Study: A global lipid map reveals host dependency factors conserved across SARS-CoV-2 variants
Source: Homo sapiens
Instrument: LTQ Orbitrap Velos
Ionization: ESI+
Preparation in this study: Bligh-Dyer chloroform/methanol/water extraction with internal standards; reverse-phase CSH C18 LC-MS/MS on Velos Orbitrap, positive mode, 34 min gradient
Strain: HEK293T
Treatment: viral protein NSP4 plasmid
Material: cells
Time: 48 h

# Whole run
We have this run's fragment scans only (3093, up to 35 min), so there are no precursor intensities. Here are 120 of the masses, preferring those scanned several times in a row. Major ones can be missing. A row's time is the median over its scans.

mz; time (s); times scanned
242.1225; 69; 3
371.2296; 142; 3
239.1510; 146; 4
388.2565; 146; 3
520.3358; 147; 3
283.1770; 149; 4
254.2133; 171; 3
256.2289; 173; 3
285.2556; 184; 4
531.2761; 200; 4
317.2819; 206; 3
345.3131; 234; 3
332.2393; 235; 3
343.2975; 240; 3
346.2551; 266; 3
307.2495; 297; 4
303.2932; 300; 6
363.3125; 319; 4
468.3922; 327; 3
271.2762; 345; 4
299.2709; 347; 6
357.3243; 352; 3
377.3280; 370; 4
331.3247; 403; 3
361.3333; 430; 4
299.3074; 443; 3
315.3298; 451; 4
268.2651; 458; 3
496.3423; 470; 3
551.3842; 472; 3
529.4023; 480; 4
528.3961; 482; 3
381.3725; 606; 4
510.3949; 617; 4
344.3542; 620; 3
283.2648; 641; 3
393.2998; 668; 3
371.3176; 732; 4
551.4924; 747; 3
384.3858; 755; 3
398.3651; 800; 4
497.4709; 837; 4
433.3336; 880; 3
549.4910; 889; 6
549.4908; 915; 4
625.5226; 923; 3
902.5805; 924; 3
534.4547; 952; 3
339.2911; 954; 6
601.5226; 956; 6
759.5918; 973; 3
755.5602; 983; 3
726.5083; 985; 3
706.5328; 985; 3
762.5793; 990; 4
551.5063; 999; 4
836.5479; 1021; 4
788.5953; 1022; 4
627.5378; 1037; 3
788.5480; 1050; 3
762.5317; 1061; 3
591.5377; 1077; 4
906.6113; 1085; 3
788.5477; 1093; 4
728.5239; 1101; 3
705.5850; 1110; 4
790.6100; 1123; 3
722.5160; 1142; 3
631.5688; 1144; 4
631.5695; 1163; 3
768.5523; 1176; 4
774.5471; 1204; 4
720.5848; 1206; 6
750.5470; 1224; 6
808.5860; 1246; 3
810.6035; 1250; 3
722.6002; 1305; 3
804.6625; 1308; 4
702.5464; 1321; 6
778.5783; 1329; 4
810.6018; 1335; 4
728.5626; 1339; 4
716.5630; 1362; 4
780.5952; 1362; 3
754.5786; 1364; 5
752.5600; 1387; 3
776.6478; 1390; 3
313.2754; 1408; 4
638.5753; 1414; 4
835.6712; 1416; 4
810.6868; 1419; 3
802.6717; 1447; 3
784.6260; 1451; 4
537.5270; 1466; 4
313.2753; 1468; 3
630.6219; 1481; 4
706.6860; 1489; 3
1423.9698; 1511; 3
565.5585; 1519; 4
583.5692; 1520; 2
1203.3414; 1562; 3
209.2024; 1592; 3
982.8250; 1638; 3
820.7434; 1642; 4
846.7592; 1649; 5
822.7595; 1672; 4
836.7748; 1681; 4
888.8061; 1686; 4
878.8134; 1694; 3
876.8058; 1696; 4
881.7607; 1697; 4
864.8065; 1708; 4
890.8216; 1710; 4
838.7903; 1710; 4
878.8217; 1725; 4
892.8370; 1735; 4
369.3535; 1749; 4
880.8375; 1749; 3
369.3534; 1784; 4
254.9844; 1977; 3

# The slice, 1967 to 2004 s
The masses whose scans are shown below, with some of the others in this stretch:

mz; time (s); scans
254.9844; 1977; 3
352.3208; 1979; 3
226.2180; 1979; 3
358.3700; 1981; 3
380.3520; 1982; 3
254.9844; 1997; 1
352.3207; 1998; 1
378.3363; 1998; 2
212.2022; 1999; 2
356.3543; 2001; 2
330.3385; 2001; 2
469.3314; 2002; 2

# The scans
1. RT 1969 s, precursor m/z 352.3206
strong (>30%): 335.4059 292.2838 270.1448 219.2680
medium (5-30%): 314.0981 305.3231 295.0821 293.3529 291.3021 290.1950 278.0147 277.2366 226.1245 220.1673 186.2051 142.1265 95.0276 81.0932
Best ion formula, uncertain: C20H43NNaO2+. Another ion of the same compound would help confirm this. Much of the strong signal is not assigned to this ion.

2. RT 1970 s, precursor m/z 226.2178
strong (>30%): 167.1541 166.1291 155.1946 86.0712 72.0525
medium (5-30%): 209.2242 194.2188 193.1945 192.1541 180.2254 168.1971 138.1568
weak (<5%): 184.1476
Best ion formula, uncertain: C14H28NO+. A better scan would help confirm this. Much of the strong signal is not assigned to this ion.

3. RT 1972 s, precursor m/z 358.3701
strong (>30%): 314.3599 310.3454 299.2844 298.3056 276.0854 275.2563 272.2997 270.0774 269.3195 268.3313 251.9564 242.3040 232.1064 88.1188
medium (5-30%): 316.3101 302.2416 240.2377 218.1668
Best ion formula, uncertain: C22H48NO2+. Much of the strong signal is not assigned to this ion.

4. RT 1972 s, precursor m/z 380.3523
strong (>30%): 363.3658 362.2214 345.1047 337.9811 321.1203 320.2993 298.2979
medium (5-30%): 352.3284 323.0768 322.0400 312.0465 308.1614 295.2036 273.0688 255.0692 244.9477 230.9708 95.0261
Best ion formula, uncertain: C22H47NNaO2+. Another ion of the same compound would help confirm this. Much of the strong signal is not assigned to this ion.

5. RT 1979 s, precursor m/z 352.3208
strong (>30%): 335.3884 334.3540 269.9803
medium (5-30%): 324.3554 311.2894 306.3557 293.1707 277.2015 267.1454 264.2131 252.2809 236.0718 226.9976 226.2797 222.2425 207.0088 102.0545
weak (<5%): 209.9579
Best ion formula, uncertain: C20H43NNaO2+. Another ion of the same compound would help confirm this. Much of the strong signal is not assigned to this ion.

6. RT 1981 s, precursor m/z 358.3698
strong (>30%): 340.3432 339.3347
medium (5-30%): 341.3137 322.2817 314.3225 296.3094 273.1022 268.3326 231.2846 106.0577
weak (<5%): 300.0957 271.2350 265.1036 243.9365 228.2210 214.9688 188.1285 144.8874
Best ion formula, uncertain: C22H48NO2+. Much of the strong signal is not assigned to this ion.

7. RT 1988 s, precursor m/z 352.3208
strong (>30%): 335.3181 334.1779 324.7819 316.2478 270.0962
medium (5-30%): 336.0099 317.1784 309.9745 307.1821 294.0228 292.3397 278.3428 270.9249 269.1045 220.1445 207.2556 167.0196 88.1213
Best ion formula, uncertain: C20H43NNaO2+. Another ion of the same compound would help confirm this. Much of the strong signal is not assigned to this ion.

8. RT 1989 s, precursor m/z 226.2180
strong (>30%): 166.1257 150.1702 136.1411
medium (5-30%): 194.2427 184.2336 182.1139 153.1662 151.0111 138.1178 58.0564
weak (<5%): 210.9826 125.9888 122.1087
Best ion formula, uncertain: C14H28NO+. A better scan would help confirm this. Much of the strong signal is not assigned to this ion.

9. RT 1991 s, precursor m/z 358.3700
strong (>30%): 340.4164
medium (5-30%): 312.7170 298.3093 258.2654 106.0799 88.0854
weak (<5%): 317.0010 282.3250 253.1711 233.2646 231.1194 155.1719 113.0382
Best ion formula, uncertain: C22H48NO2+. Much of the strong signal is not assigned to this ion.

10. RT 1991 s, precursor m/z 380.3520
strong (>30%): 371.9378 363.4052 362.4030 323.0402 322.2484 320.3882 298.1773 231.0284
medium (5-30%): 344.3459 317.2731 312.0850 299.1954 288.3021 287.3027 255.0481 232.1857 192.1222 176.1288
The ion is C22H47NNaO2+. Another ion of the same compound would help confirm this. Much of the strong signal is not assigned to this ion.

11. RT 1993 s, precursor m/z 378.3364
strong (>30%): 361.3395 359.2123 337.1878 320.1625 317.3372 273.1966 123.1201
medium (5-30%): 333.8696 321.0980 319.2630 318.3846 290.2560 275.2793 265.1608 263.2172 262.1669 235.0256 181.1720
The ion is C22H45NNaO2+. Another ion of the same compound would help confirm this. Much of the strong signal is not assigned to this ion.

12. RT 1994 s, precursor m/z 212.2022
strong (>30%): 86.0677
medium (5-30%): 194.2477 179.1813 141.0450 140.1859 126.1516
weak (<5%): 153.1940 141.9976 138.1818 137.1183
Best ion formula, uncertain: C13H26NO+. A better scan would help confirm this. Much of the strong signal is not assigned to this ion.

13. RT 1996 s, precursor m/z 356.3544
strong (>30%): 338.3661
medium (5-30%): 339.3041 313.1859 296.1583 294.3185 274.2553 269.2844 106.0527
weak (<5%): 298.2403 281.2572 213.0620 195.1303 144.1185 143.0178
The ion is C22H46NO2+. Much of the strong signal is not assigned to this ion.

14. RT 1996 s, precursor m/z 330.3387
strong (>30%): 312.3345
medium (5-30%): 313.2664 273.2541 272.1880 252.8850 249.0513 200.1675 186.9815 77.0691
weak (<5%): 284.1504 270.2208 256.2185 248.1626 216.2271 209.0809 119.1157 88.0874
Best ion formula, uncertain: C20H44NO2+. A better scan would help confirm this. Much of the strong signal is not assigned to this ion.

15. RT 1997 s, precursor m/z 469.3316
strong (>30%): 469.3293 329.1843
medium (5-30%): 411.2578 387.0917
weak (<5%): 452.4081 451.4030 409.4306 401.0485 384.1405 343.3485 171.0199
Best ion formula, uncertain: C28H46NaO4+. A better scan would help confirm this. Much of the strong signal is not assigned to this ion.

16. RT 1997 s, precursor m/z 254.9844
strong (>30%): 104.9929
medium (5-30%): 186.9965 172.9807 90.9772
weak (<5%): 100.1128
Likely salt cluster ion: C5H7O6Na4+. Confidence 0.97.

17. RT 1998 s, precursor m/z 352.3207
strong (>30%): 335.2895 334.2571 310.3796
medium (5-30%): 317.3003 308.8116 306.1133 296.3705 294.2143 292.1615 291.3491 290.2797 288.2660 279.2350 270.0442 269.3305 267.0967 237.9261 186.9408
Best ion formula, uncertain: C20H43NNaO2+. Another ion of the same compound would help confirm this. Much of the strong signal is not assigned to this ion.

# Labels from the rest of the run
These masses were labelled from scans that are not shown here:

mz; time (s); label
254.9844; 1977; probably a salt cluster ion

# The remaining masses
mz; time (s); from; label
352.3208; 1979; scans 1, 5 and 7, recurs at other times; tentatively C20H43NNaO2+ (the spectrum may be mixed) (perhaps background, or a peak's tail)
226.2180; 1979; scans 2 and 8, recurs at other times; tentatively C14H28NO+ (the spectrum may be mixed) (perhaps background, or a peak's tail)
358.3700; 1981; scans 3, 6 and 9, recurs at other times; tentatively C22H48NO2+ (the spectrum may be mixed) (perhaps background, or a peak's tail)
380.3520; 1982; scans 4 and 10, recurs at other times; tentatively C22H47NNaO2+ (the spectrum may be mixed) (perhaps background, or a peak's tail)
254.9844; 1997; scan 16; probably a salt cluster ion
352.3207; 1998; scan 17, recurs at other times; tentatively C20H43NNaO2+ (the spectrum may be mixed) (perhaps background, or a peak's tail)
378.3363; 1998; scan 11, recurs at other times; probably C22H45NNaO2+ (the spectrum may be mixed) (perhaps background, or a peak's tail)
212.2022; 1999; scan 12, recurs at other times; tentatively C13H26NO+ (the spectrum may be mixed) (perhaps background, or a peak's tail)
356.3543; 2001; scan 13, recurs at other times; probably C22H46NO2+ (the spectrum may be mixed) (perhaps background, or a peak's tail)
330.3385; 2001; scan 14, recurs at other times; tentatively C20H44NO2+ (the spectrum may be mixed) (perhaps background, or a peak's tail)
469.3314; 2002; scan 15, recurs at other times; tentatively C28H46NaO4+ (the spectrum may be mixed) (perhaps background, or a peak's tail)